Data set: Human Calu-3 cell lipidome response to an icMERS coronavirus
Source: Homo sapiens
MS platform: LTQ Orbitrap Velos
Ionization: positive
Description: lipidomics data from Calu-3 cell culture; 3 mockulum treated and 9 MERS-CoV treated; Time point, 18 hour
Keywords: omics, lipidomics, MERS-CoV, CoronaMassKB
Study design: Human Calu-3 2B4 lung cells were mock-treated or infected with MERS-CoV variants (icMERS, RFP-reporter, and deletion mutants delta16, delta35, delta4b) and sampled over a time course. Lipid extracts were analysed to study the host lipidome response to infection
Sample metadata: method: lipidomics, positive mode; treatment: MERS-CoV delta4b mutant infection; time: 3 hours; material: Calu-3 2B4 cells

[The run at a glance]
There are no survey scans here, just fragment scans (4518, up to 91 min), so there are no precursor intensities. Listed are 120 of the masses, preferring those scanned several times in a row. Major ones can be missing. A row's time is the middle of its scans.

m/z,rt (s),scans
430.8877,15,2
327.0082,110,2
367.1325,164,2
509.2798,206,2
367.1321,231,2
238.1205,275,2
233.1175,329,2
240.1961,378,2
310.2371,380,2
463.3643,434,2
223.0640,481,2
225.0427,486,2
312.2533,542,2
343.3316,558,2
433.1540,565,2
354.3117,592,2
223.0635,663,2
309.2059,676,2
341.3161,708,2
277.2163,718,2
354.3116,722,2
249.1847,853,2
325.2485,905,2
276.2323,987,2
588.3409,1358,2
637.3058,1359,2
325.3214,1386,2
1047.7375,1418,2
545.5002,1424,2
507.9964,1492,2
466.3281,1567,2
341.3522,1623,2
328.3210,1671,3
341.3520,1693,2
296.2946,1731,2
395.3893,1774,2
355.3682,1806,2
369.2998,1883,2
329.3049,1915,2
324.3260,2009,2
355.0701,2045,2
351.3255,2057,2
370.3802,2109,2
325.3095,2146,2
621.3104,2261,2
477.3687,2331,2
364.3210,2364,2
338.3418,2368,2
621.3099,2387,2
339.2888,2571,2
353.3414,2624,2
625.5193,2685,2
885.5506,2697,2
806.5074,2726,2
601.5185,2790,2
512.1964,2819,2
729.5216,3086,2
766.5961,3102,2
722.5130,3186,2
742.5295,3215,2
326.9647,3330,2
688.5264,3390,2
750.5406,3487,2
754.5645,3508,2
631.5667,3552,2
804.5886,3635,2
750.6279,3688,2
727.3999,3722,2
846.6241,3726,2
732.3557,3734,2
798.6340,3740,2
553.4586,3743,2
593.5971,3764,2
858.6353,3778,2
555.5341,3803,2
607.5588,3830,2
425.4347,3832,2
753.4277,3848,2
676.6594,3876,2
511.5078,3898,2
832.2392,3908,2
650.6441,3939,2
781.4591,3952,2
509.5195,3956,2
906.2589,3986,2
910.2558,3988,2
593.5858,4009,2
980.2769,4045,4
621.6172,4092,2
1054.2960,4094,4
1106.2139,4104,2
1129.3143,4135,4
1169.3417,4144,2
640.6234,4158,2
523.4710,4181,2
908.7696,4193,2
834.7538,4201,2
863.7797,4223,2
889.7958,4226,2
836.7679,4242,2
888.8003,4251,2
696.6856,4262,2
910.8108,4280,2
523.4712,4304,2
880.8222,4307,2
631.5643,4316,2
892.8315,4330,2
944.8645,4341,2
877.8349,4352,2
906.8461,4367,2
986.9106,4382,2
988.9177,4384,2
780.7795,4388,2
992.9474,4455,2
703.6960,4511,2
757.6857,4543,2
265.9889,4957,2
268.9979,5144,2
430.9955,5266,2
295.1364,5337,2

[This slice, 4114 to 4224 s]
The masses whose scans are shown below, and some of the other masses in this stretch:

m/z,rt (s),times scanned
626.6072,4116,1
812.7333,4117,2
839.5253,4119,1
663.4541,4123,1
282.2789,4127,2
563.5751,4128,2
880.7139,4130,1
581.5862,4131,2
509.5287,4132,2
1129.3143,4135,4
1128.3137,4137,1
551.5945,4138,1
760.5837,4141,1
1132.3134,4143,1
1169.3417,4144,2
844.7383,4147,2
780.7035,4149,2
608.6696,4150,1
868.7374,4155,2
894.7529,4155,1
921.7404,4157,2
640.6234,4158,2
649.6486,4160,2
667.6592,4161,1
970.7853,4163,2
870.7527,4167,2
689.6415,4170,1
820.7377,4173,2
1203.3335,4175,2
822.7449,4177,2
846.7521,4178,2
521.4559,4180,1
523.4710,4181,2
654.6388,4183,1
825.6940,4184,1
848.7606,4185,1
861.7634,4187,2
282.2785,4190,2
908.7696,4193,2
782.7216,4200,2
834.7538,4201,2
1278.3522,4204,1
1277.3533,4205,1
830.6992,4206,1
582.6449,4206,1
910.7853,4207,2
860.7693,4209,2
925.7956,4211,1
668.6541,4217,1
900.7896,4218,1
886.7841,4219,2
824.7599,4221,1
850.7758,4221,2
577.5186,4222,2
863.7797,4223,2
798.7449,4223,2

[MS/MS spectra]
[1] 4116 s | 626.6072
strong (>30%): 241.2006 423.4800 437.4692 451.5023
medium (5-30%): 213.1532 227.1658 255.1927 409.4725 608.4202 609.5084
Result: Ion formula probably C39H80NO4+. A better scan would help confirm this.

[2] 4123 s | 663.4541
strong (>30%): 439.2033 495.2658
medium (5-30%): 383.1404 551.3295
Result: [M+H]+ of C42H63O4P; probably Tris(2,4-di-tert-butylphenyl)phosphate, CC(C)(C)c1ccc(OP(=O)(Oc2ccc(C(C)(C)C)cc2C(C)(C)C)Oc2ccc(C(C)(C)C)cc2C(C)(C)C)c(C(C)(C)C)c1 or a near isomer. Confidence 0.83.
Peaks: 383.1404 C22H24O4P+ | 439.2033 C26H32O4P+ | 495.2658 C30H40O4P+ | 551.3295 C34H48O4P+
Chance of each structure for C42H63O4P [M+H]+: 0.43 Tris(2,4-di-tert-butylphenyl)phosphate, CC(C)(C)c1ccc(OP(=O)(Oc2ccc(C(C)(C)C)cc2C(C)(C)C)Oc2ccc(C(C)(C)C)cc2C(C)(C)C)c(C(C)(C)C)c1 | 0.03 tris(3,5-ditert-butylphenyl) phosphate, CC(C)(C)c1cc(OP(=O)(Oc2cc(C(C)(C)C)cc(C(C)(C)C)c2)Oc2cc(C(C)(C)C)cc(C(C)(C)C)c2)cc(C(C)(C)C)c1 | 0.54 not listed

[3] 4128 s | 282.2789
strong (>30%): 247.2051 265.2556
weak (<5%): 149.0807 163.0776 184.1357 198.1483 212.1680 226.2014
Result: Ion formula probably C18H36NO+.

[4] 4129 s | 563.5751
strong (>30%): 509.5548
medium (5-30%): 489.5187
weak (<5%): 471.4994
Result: Ion formula probably C38H75O2+. A better scan would help confirm this. Much of the strong signal is not assigned to this ion.

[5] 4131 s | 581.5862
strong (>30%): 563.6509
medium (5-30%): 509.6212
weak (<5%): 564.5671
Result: Ion formula probably C38H77O3+. Another ion of the same compound would help confirm this.

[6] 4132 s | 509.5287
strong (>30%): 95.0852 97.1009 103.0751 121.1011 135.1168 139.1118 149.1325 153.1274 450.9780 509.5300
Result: [M+H]+ of C34H68O2; a weak lead is Methyl Tritriacontanoate, CCCCCCCCCCCCCCCCCCCCCCCCCCCCCCCCC(=O)OC or something close to it. Confidence 0.51.
Peaks: 95.0852 C7H11+ | 97.1009 C7H13+ | 103.0751 C5H11O2+ | 121.1011 C9H13+ | 135.1168 C10H15+ | 139.1118 C9H15O+ | 149.1325 C11H17+ | 153.1274 C10H17O+ | 509.5300 precursor
Chance of each structure for C34H68O2 [M+H]+: 0.14 Methyl Tritriacontanoate, CCCCCCCCCCCCCCCCCCCCCCCCCCCCCCCCC(=O)OC | 0.08 decyl tetracosanoate, CCCCCCCCCCCCCCCCCCCCCCCC(=O)OCCCCCCCCCC | 0.06 octyl hexacosanoate, CCCCCCCCCCCCCCCCCCCCCCCCCC(=O)OCCCCCCCC | 0.72 not listed

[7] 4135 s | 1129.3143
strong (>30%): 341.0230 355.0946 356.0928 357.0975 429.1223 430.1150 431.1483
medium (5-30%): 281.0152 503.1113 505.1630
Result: Likely siloxane background ion. A better scan would help confirm this. Confidence 0.93.

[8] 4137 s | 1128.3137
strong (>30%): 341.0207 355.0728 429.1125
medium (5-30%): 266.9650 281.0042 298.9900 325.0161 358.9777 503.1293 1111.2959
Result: Likely siloxane background ion. A better scan would help confirm this. Confidence 0.93.

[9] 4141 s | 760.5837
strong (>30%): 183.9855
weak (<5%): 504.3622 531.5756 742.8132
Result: Ion formula probably C42H83NO8P+. A better scan would help confirm this. Much of the strong signal is not assigned to this ion.

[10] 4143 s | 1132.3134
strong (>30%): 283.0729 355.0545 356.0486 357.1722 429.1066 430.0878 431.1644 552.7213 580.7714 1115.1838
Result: Likely siloxane background ion. A better scan would help confirm this. Confidence 0.93.

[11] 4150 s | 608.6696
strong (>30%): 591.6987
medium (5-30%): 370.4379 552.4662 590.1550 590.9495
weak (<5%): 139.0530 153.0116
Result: Ion formula probably C41H86NO+. A better scan would help confirm this.

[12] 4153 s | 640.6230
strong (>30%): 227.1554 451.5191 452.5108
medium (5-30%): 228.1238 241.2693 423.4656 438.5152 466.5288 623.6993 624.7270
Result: Ion formula probably C40H82NO4+. A better scan would help confirm this. Much of the strong signal is not assigned to this ion.

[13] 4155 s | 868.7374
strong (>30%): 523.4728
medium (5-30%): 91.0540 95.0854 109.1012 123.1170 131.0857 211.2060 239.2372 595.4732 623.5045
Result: Level 3: TG 52:6 | C55H94O6 | [M+NH4]+. Sum composition; the individual chains are not resolved.
Peaks: 91.0540 C7H7+ | 95.0854 C7H11+ | 109.1012 C8H13+ | 123.1170 C9H15+ | 131.0857 C10H11+ | 211.2060 C14H27O+ | 239.2372 C16H31O+ | 523.4728 C33H63O4+ | 595.4732 C39H63O4+ | 623.5045 C41H67O4+

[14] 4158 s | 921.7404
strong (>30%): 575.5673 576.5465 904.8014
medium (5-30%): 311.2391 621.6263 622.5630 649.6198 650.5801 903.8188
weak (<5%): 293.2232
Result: Ion formula probably C54H102N2O7P+. Another ion of the same compound would help confirm this. Confidence 0.57.
Peaks: 576.5465 C34H75NO3P+

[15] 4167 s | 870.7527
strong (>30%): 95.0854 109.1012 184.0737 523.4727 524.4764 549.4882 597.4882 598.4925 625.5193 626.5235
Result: Lipid: TG 52:5 (C55H96O6, [M+NH4]+).
Peaks: 95.0854 C7H11+ | 109.1012 C8H13+ | 523.4727 C33H63O4+ | 549.4882 C35H65O4+ | 597.4882 C39H65O4+ | 625.5193 C41H69O4+

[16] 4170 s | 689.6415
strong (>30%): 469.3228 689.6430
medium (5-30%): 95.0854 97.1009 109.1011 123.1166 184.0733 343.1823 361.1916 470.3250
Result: Ion formula probably C43H86NaO4+. Another ion of the same compound would help confirm this.

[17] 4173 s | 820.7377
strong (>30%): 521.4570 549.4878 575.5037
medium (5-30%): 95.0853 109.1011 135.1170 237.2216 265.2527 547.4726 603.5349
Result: triacylglycerol; TG 48:2; C51H94O6; [M+NH4]+.
Peaks: 95.0853 C7H11+ | 109.1011 C8H13+ | 135.1170 C10H15+ | 237.2216 C16H29O+ | 265.2527 C18H33O+ | 521.4570 C33H61O4+ | 547.4726 C35H63O4+ | 549.4878 C35H65O4+ | 575.5037 C37H67O4+ | 603.5349 C39H71O4+

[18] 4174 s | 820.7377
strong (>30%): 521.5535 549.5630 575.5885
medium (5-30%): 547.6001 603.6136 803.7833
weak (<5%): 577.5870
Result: Ion formula C51H98NO6+; adduct and structure open. A better scan would help confirm this.

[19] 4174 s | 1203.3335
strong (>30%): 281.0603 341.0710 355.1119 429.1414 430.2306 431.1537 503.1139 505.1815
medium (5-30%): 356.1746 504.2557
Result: Likely siloxane background ion. A better scan would help confirm this. Confidence 0.93.

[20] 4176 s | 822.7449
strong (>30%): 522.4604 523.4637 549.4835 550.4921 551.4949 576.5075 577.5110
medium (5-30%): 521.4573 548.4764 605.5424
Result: Ion formula probably C51H98NO6+. The selected precursor is its M+2 isotope peak.

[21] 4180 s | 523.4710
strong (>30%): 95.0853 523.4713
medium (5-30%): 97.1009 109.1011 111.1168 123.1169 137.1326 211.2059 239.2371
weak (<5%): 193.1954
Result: Ion formula C33H63O4+; adduct and structure open. Confidence 0.96.
Peaks: 95.0853 C7H11+ | 97.1009 C7H13+ | 109.1011 C8H13+ | 111.1168 C8H15+ | 123.1169 C9H15+ | 137.1326 C10H17+ | 193.1954 C14H25+ | 211.2059 C14H27O+ | 239.2371 C16H31O+ | 523.4713 precursor

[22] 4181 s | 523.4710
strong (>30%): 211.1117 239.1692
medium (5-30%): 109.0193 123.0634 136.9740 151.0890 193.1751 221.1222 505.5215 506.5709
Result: Ion formula C33H63O4+; adduct and structure open. A better scan would help confirm this.

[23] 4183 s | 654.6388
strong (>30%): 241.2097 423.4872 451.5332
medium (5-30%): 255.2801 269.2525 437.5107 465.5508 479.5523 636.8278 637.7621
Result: Ion formula probably C41H84NO4+. A better scan would help confirm this.

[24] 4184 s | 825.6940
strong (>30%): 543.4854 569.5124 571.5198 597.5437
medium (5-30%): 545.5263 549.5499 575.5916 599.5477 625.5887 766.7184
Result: Ion formula C51H94NaO6+; adduct and structure open. A better scan would help confirm this.

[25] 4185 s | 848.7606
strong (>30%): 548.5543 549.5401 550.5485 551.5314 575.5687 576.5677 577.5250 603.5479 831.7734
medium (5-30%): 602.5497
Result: Ion formula probably C53H100NO6+. The selected precursor is its M+2 isotope peak.

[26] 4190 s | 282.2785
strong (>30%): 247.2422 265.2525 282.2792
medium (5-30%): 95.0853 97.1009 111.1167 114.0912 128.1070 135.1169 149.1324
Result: A weak lead: FA 18:1 amide, C18H35NO, [M+H]+. Confidence 0.61.
Peaks: 95.0853 C7H11+ | 97.1009 C7H13+ | 111.1167 C8H15+ | 114.0912 C6H12NO+ | 128.1070 C7H14NO+ | 135.1169 C10H15+ | 149.1324 C11H17+ | 247.2422 C18H31+ | 265.2525 C18H33O+ | 282.2792 precursor

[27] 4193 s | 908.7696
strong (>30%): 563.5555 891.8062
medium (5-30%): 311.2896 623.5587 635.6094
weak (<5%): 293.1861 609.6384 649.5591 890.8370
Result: Ion formula probably C58H102NO6+.
Peaks: 563.5555 C41H71+

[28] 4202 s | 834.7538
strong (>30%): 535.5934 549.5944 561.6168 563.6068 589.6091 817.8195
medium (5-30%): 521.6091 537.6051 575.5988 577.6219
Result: Ion formula probably C52H100NO6+. A better scan would help confirm this.

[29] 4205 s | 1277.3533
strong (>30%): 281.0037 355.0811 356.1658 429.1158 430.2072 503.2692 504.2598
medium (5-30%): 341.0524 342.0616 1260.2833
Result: Likely siloxane background ion. A better scan would help confirm this. Confidence 0.93.

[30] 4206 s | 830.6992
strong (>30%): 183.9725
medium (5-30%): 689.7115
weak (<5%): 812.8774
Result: Ion formula probably C48H97NO7P+. Much of the strong signal is not assigned to this ion.

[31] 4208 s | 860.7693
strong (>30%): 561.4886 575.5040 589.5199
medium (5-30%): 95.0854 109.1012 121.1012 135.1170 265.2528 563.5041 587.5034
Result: triacylglycerol; TG 51:3; C54H98O6; [M+NH4]+.
Peaks: 95.0854 C7H11+ | 109.1012 C8H13+ | 121.1012 C9H13+ | 135.1170 C10H15+ | 265.2528 C18H33O+ | 561.4886 C36H65O4+ | 563.5041 C36H67O4+ | 575.5040 C37H67O4+ | 587.5034 C38H67O4+ | 589.5199 C38H69O4+

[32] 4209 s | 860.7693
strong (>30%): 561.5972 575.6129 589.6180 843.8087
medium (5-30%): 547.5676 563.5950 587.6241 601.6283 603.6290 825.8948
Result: Ion formula probably C54H102NO6+. A better scan would help confirm this. Confidence 0.77.
Peaks: 561.5972 C39H77O+ | 575.6129 C40H79O+ | 601.6283 C42H81O+

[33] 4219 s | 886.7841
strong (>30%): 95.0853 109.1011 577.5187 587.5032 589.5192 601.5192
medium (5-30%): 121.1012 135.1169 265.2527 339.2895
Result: Lipid: TG 53:4 (C56H100O6, [M+NH4]+).
Peaks: 95.0853 C7H11+ | 109.1011 C8H13+ | 121.1012 C9H13+ | 135.1169 C10H15+ | 265.2527 C18H33O+ | 339.2895 C21H39O3+ | 577.5187 C37H69O4+ | 587.5032 C38H67O4+ | 589.5192 C38H69O4+ | 601.5192 C39H69O4+

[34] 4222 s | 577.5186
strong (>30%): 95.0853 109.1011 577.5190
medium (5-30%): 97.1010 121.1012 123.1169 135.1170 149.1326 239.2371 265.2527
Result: Ion formula C37H69O4+; adduct and structure open. Confidence 1.00.
Peaks: 95.0853 C7H11+ | 97.1010 C7H13+ | 109.1011 C8H13+ | 121.1012 C9H13+ | 123.1169 C9H15+ | 135.1170 C10H15+ | 149.1326 C11H17+ | 239.2371 C16H31O+ | 265.2527 C18H33O+ | 577.5190 precursor

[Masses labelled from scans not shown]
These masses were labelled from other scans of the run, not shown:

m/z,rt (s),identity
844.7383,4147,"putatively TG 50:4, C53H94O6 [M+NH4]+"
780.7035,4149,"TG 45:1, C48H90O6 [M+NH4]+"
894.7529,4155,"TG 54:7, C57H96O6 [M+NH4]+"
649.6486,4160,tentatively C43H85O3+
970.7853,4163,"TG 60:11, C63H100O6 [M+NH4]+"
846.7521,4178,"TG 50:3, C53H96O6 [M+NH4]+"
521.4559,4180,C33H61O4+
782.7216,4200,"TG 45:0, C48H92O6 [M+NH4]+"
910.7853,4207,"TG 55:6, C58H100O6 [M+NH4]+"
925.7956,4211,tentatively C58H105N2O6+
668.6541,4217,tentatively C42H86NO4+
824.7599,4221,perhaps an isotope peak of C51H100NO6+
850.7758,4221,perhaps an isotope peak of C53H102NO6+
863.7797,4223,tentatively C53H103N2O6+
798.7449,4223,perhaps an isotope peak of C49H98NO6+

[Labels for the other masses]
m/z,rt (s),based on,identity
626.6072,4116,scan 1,tentatively C39H80NO4+
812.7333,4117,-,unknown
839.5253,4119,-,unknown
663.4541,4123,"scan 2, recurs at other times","likely Tris(2,4-di-tert-butylphenyl)phosphate or an isomer, C42H63O4P [M+H]+, usually a lab contaminant (perhaps background, or a peak's tail)"
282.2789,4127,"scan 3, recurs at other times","tentatively C18H36NO+ (perhaps background, or a peak's tail)"
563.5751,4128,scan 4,tentatively C38H75O2+ (the spectrum may be mixed)
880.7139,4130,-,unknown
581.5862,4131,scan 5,tentatively C38H77O3+
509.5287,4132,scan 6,"tentatively Methyl Tritriacontanoate or an isomer, C34H68O2 [M+H]+"
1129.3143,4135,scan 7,probably a siloxane background ion
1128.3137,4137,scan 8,probably a siloxane background ion
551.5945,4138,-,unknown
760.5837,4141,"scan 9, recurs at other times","tentatively C42H83NO8P+ (the spectrum may be mixed) (perhaps background, or a peak's tail)"
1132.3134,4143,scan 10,probably a siloxane background ion
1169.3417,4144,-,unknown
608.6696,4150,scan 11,tentatively C41H86NO+
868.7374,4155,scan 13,"TG 52:6, C55H94O6 [M+NH4]+"
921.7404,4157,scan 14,tentatively C54H102N2O7P+
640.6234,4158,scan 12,tentatively C40H82NO4+ (the spectrum may be mixed)
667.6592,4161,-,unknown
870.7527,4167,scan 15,"TG 52:5, C55H96O6 [M+NH4]+"
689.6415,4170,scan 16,tentatively C43H86NaO4+
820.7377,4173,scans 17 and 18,"TG 48:2, C51H94O6 [M+NH4]+"
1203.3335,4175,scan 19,probably a siloxane background ion
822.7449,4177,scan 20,perhaps an isotope peak of C51H98NO6+
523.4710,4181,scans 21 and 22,C33H63O4+
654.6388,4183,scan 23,tentatively C41H84NO4+
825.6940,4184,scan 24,probably C51H94NaO6+
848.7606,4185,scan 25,perhaps an isotope peak of C53H100NO6+
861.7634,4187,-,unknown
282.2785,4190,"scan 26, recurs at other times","tentatively FA 18:1 amide, C18H35NO [M+H]+, usually a lab contaminant (perhaps background, or a peak's tail)"
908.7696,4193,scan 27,tentatively C58H102NO6+
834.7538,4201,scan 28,tentatively C52H100NO6+
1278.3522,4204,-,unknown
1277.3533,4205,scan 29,probably a siloxane background ion
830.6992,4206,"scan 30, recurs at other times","tentatively C48H97NO7P+ (the spectrum may be mixed) (perhaps background, or a peak's tail)"
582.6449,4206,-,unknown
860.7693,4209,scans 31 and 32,"TG 51:3, C54H98O6 [M+NH4]+"
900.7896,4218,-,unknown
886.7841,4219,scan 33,"TG 53:4, C56H100O6 [M+NH4]+"
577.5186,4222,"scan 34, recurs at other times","C37H69O4+ (perhaps background, or a peak's tail)"